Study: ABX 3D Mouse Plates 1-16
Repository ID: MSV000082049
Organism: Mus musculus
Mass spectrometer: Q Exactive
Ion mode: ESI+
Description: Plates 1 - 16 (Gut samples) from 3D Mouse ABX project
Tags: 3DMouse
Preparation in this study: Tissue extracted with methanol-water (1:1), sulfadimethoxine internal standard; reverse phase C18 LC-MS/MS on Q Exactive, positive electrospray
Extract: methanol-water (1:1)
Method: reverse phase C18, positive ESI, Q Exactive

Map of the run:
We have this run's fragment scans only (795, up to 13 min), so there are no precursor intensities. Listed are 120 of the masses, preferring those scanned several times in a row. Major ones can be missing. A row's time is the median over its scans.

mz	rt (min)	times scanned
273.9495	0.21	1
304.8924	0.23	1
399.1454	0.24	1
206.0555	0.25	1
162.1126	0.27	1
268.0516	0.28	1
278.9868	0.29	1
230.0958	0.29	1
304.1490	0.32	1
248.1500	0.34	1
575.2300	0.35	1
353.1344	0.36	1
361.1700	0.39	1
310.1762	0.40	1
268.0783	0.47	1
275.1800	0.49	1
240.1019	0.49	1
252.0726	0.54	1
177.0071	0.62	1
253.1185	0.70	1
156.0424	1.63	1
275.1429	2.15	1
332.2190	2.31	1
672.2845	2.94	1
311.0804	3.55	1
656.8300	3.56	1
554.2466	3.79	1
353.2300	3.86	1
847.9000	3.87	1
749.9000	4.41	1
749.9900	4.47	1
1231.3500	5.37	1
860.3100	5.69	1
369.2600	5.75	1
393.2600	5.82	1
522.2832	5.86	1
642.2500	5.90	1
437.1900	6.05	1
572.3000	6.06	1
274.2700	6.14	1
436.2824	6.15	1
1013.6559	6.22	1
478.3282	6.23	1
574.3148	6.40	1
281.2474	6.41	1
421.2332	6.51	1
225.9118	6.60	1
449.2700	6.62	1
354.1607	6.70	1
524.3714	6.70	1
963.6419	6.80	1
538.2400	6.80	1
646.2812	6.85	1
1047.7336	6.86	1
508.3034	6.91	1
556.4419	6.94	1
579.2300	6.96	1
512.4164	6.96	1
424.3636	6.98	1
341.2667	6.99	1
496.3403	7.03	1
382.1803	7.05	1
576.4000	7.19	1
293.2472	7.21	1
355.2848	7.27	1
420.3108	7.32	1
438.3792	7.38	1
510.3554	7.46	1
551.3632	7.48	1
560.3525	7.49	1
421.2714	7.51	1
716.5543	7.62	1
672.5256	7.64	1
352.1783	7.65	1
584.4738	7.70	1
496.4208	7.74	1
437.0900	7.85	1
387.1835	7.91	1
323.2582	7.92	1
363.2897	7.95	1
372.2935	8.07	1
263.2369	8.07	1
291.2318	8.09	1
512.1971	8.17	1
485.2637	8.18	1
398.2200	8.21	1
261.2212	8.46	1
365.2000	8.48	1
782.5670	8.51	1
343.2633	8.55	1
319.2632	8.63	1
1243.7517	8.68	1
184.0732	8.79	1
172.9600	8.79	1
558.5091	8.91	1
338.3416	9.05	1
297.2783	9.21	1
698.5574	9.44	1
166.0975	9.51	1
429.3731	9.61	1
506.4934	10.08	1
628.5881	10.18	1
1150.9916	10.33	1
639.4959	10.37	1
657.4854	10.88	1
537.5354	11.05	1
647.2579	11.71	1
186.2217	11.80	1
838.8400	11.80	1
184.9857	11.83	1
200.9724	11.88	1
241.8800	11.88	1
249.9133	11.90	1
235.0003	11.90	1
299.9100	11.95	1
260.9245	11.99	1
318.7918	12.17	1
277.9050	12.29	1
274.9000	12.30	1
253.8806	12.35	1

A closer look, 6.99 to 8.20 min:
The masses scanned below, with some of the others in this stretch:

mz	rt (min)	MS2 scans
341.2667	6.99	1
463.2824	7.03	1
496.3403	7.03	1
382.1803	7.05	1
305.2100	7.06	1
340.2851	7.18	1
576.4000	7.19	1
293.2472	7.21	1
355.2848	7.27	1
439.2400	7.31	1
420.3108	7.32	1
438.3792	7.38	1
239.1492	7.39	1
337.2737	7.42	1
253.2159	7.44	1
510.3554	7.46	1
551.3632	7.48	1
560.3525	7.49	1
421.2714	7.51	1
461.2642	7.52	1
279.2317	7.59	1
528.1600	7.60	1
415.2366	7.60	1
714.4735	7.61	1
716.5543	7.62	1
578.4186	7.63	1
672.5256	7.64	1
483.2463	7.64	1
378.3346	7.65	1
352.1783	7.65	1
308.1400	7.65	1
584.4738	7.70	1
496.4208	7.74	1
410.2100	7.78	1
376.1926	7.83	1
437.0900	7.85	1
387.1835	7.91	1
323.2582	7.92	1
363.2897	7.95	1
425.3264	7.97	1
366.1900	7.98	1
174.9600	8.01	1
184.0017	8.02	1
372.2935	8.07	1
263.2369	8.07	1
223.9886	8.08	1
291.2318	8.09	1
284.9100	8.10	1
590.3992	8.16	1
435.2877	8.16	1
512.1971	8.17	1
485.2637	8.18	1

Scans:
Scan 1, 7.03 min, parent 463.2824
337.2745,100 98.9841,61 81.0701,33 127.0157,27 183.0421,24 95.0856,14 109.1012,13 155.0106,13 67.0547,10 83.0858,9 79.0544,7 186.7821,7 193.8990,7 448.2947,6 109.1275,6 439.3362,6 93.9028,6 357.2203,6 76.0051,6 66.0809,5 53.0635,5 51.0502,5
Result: [M+H]+ of C23H43O7P; a weak lead is CCCCCC=CCC=CCCCCCCCC(=O)OCC(O)COP(=O)(O)OCC or something close to it. Likely class: Glycerophospholipids.
Assigned peaks:
67.0547: C5H7+
79.0544: C6H7+
81.0701: C6H9+
83.0858: C6H11+
95.0856: C7H11+
98.9841: H4O4P+
109.1012: C8H13+
127.0157: C2H8O4P+
155.0106: C3H8O5P+
183.0421: C5H12O5P+
337.2745: C21H37O3+
357.2203: C19H34O4P+

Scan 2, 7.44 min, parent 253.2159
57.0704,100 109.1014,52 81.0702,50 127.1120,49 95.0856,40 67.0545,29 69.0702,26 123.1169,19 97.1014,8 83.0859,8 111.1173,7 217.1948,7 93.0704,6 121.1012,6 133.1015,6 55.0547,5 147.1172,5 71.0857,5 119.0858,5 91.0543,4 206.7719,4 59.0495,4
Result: Ion formula C16H29O2+; adduct and structure open. Likely class: Fatty Acyls.
Assigned peaks:
55.0547: C4H7+
57.0704: C4H9+
67.0545: C5H7+
69.0702: C5H9+
71.0857: C5H11+
81.0702: C6H9+
83.0859: C6H11+
93.0704: C7H9+
95.0856: C7H11+
97.1014: C7H13+
109.1014: C8H13+
111.1173: C8H15+
119.0858: C9H11+
121.1012: C9H13+
123.1169: C9H15+
127.1120: C8H15O+
133.1015: C10H13+
217.1948: C16H25+ (2 H2O lost)

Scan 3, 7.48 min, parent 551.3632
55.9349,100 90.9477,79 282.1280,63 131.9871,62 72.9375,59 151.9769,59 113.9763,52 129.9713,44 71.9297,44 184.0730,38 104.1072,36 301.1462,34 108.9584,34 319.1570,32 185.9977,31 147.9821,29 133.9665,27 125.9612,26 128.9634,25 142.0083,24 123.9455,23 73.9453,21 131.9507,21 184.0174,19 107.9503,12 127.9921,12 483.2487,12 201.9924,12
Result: By mass alone: 104.1072 C5H14NO+. Possible markers: 104.1072 (choline).

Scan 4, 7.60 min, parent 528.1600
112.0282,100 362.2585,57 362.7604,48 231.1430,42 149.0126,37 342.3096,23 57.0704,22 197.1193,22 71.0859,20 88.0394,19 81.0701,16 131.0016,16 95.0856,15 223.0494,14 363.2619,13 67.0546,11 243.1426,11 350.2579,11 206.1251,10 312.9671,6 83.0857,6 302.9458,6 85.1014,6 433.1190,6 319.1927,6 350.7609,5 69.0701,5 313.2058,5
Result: By mass alone: 95.0856 C7H11+, 88.0394 C3H6NO2+, 85.1014 C6H13+, 83.0857 C6H11+, 81.0701 C6H9+, 71.0859 C5H11+, 69.0701 C5H9+, 67.0546 C5H7+, 57.0704 C4H9+.

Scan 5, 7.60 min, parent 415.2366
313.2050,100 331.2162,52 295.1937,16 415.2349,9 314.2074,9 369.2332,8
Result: Candidate ion formulas, none certain: C19H35N4O4S+, score 0.15.

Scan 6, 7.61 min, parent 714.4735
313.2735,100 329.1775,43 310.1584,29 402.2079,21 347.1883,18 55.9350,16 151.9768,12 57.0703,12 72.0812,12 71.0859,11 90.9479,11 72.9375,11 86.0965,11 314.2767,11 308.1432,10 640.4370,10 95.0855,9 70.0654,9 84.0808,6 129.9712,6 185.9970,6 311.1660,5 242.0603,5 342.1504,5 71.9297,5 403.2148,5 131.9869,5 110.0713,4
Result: Candidate ion formulas, none certain: C45H64NO6+, score 0.29. By mass alone: 95.0855 C7H11+, 86.0965 C5H12N+, 84.0808 C5H10N+, 72.0812 C4H10N+, 71.0859 C5H11+, 70.0654 C4H8N+, 57.0703 C4H9+.

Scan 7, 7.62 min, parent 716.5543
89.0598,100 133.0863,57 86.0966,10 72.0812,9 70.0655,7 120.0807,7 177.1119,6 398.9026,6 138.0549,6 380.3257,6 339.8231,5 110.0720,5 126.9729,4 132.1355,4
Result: C36H78NO12+; most likely C36H74O12 as [M+NH4]+. No structure assigned. A better scan would help confirm this.
Assigned peaks:
89.0598: C4H9O2+
133.0863: C6H13O3+
177.1119: C8H17O4+

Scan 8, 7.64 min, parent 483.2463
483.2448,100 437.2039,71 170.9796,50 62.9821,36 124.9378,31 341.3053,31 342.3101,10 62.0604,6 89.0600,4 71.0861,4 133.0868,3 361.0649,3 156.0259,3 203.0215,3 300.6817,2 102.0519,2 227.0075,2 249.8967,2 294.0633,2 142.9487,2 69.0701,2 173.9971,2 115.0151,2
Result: Mass differences fit C2H6O to 437.2039. By mass alone: 89.0600 C4H9O2+, 71.0861 C5H11+, 62.0604 C2H8NO+.

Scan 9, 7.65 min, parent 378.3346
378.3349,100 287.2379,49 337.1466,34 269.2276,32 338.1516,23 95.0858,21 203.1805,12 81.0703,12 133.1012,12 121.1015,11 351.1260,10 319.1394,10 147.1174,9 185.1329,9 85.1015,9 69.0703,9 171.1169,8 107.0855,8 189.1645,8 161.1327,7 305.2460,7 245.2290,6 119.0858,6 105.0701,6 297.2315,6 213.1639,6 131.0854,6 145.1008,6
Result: By mass alone: 171.1169 C13H15+, 161.1327 C12H17+, 147.1174 C11H15+, 145.1008 C11H13+, 133.1012 C10H13+, 131.0854 C10H11+, 121.1015 C9H13+, 119.0858 C9H11+, 107.0855 C8H11+, 105.0701 C8H9+, 95.0858 C7H11+, 85.1015 C6H13+, 81.0703 C6H9+, 69.0703 C5H9+.

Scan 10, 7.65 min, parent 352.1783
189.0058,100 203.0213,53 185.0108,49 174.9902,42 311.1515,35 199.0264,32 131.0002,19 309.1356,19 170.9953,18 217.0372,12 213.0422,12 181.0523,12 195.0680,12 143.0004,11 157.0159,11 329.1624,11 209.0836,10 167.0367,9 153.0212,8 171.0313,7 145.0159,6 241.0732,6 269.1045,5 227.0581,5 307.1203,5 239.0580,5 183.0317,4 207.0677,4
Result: Reads as metal adduct ion.

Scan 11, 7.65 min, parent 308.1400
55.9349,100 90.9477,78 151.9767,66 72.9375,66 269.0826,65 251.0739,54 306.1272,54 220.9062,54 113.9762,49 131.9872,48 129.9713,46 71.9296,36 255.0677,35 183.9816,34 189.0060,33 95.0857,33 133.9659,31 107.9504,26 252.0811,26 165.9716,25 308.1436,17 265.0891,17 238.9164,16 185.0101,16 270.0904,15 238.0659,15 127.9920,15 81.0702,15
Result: Reads as iron adduct ion (FeC12H27N3ONa+).

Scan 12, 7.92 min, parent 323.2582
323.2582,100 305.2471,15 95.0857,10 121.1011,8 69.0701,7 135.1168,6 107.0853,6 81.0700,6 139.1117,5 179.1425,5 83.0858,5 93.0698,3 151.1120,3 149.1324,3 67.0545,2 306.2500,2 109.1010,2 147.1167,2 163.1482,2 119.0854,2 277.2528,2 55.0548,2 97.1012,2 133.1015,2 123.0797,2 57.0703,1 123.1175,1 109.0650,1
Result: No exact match. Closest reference: FA 18:3;O ([M+H]+ 295.2268), shifted by +28.0313 (+C2H4). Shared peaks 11, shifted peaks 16. That gives C20H34O3 ([M+H]+). Most simply C2H4 more (chain two carbons longer, or two methyls), position undetermined. The formula is firmer than the structure.
Assigned peaks:
55.0548: C4H7+
57.0703: C4H9+
67.0545: C5H7+
69.0701: C5H9+
81.0700: C6H9+
83.0858: C6H11+
93.0698: C7H9+
95.0857: C7H11+
97.1012: C7H13+
107.0853: C8H11+
109.0650: C7H9O+
109.1010: C8H13+
119.0854: C9H11+
121.1011: C9H13+
123.0797: C8H11O+
123.1175: C9H15+
133.1015: C10H13+
135.1168: C10H15+
139.1117: C9H15O+
147.1167: C11H15+
149.1324: C11H17+
151.1120: C10H15O+
163.1482: C12H19+
179.1425: C12H19O+
277.2528: C19H33O+ (CH2O2 lost)
305.2471: C20H33O2+ (H2O lost)
323.2582: precursor

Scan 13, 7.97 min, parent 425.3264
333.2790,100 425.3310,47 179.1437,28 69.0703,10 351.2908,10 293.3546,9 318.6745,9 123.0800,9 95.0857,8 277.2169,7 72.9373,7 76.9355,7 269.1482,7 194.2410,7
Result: C25H45O5+; most likely C25H44O5 as [M+H]+. No structure assigned. Likely class: Fatty Acyls.
Assigned peaks:
69.0703: C5H9+
95.0857: C7H11+
123.0800: C8H11O+
179.1437: C12H19O+
277.2169: C18H29O2+
333.2790: C22H37O2+ (C3H8O3 lost)
351.2908: C22H39O3+ (C3H6O2 lost)
425.3310: precursor
Structure candidates for C25H44O5 [M+H]+, most likely first:
CCCCCc1oc(CCCCCCCCCCC(=O)OCC(O)CO)c(C)c1C (in silico) 0.16
CCCCCc1oc(CCCCCCCCCCC(=O)OC(CO)CO)c(C)c1C (in silico) 0.05
other 0.79

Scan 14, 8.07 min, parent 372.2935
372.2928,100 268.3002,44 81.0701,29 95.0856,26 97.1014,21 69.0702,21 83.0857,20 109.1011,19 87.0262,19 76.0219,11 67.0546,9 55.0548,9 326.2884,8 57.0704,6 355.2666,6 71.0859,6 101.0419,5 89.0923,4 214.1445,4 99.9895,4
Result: C21H42NO2S+; most likely C21H41NO2S as [M+H]+. No structure assigned. Likely class: Carboxylic acids and derivatives.
Assigned peaks:
55.0548: C4H7+
57.0704: C4H9+
67.0546: C5H7+
69.0702: C5H9+
71.0859: C5H11+
76.0219: C2H6NS+
81.0701: C6H9+
83.0857: C6H11+
87.0262: C4H7S+
95.0856: C7H11+
97.1014: C7H13+
101.0419: C5H9S+
109.1011: C8H13+
268.3002: C18H38N+
326.2884: C20H40NS+ (CH2O2 lost)
355.2666: C21H39O2S+ (NH3 lost)
372.2928: precursor
Structure candidates for C21H41NO2S [M+H]+, most likely first:
CCCCCCCCCCCCCCCCCC1NC(C(=O)O)CS1 (in silico) 0.20
other 0.80

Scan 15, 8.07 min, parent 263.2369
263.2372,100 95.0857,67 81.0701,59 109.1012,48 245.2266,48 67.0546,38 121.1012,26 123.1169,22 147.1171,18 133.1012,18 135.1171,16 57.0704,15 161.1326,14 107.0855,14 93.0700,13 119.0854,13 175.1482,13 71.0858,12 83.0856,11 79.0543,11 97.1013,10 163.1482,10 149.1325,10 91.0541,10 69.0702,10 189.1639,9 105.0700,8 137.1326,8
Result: Ion formula C18H31O+; adduct and structure open. Likely class: Fatty Acyls.
Assigned peaks:
57.0704: C4H9+
67.0546: C5H7+
69.0702: C5H9+
71.0858: C5H11+
79.0543: C6H7+
81.0701: C6H9+
83.0856: C6H11+
91.0541: C7H7+
93.0700: C7H9+
95.0857: C7H11+
97.1013: C7H13+
105.0700: C8H9+
107.0855: C8H11+
109.1012: C8H13+
119.0854: C9H11+
121.1012: C9H13+
123.1169: C9H15+
133.1012: C10H13+
135.1171: C10H15+
137.1326: C10H17+
147.1171: C11H15+
149.1325: C11H17+
161.1326: C12H17+
163.1482: C12H19+
175.1482: C13H19+ (C5H12O lost)
189.1639: C14H21+ (C4H10O lost)
245.2266: C18H29+ (H2O lost)
263.2372: precursor

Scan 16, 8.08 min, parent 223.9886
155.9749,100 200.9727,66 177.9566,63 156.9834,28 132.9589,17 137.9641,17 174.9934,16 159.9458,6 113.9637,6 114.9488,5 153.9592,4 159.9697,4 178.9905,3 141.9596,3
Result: Reads as inorganic or metal-containing ion.

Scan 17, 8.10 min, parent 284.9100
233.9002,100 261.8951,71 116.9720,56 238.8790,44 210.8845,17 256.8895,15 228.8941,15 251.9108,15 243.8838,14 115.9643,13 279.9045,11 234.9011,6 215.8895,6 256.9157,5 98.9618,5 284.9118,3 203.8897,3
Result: Reads as inorganic or metal-containing ion.

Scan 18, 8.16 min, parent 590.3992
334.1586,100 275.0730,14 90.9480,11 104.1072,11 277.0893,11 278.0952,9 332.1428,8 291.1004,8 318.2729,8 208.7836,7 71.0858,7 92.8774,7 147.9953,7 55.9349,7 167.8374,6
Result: By mass alone: 104.1072 C5H14NO+, 71.0858 C5H11+.

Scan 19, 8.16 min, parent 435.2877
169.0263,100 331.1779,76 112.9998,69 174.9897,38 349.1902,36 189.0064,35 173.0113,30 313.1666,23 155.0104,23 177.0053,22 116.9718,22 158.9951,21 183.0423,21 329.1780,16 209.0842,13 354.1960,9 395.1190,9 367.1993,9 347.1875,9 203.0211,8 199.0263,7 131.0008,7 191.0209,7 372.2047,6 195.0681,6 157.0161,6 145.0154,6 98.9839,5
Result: Ion formula C22H44O6P+; adduct and structure open. A better scan would help confirm this. Some main peaks are unassigned, so the spectrum may be mixed.

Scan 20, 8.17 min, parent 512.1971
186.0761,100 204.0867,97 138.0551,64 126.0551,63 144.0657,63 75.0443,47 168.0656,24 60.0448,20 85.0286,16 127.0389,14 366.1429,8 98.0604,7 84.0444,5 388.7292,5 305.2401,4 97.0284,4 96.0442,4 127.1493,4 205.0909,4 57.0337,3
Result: Likely Glycan Le-A Trisaccharide, CC(=O)NC1C(O)OC(CO)C(OC2OC(C)C(O)C(O)C2O)C1OC1OC(CO)C(O)C(O)C1O or a close isomer (C20H35NO15, [M+H-H2O]+). Likely class: Organooxygen compounds.
Assigned peaks:
60.0448: C2H6NO+
75.0443: C3H7O2+
84.0444: C4H6NO+
85.0286: C4H5O2+
97.0284: C5H5O2+
98.0604: C5H8NO+
126.0551: C6H8NO2+
127.0389: C6H7O3+
138.0551: C7H8NO2+
144.0657: C6H10NO3+
168.0656: C8H10NO3+
186.0761: C8H12NO4+
204.0867: C8H14NO5+

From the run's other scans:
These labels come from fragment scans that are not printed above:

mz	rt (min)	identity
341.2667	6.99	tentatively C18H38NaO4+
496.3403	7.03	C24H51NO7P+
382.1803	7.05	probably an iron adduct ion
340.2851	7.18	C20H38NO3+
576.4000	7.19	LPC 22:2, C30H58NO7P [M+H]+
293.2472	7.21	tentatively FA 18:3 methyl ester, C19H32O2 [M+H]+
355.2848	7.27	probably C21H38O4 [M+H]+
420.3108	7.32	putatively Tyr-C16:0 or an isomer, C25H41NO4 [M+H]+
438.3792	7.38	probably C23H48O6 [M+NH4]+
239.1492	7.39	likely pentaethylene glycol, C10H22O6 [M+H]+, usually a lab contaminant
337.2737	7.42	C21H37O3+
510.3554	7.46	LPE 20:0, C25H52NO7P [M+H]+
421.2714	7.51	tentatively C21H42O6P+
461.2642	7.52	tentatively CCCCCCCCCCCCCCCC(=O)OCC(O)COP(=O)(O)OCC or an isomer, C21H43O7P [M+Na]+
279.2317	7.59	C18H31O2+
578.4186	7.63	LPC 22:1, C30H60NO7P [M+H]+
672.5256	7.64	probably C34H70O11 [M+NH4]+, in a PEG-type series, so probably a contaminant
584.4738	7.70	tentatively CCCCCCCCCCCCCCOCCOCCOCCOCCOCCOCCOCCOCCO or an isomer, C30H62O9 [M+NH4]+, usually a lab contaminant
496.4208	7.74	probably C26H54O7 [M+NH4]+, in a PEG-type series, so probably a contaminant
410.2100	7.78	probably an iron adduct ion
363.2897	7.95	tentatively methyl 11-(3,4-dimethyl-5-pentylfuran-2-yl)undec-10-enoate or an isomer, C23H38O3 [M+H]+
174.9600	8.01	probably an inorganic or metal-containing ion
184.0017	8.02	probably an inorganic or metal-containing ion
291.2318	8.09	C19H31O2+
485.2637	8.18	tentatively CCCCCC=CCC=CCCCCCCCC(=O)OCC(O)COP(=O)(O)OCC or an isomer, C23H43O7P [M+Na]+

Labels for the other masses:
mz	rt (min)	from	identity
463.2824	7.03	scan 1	tentatively CCCCCC=CCC=CCCCCCCCC(=O)OCC(O)COP(=O)(O)OCC or an isomer, C23H43O7P [M+H]+
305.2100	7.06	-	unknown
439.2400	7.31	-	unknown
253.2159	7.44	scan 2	C16H29O2+
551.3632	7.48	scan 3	unknown
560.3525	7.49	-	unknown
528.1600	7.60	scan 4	unknown
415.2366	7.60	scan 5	unknown
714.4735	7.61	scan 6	unknown
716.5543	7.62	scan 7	probably C36H74O12 [M+NH4]+, in a PEG-type series, so probably a contaminant
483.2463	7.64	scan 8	unknown
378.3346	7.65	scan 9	unknown
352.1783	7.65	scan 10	probably a metal adduct ion
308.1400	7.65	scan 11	probably an iron adduct ion
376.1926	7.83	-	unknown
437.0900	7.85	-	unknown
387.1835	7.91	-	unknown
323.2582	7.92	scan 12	probably C20H34O3 [M+H]+
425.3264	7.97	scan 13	probably C25H44O5 [M+H]+
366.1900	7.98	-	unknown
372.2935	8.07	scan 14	probably C21H41NO2S [M+H]+
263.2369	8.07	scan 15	C18H31O+
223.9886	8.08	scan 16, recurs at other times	probably an inorganic or metal-containing ion (perhaps background, or a peak's tail)
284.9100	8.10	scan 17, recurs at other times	probably an inorganic or metal-containing ion (perhaps background, or a peak's tail)
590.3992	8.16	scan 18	unknown
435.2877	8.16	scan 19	probably C22H44O6P+ (the spectrum may be mixed)
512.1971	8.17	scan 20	likely Glycan Le-A Trisaccharide or an isomer, C20H35NO15 [M+H-H2O]+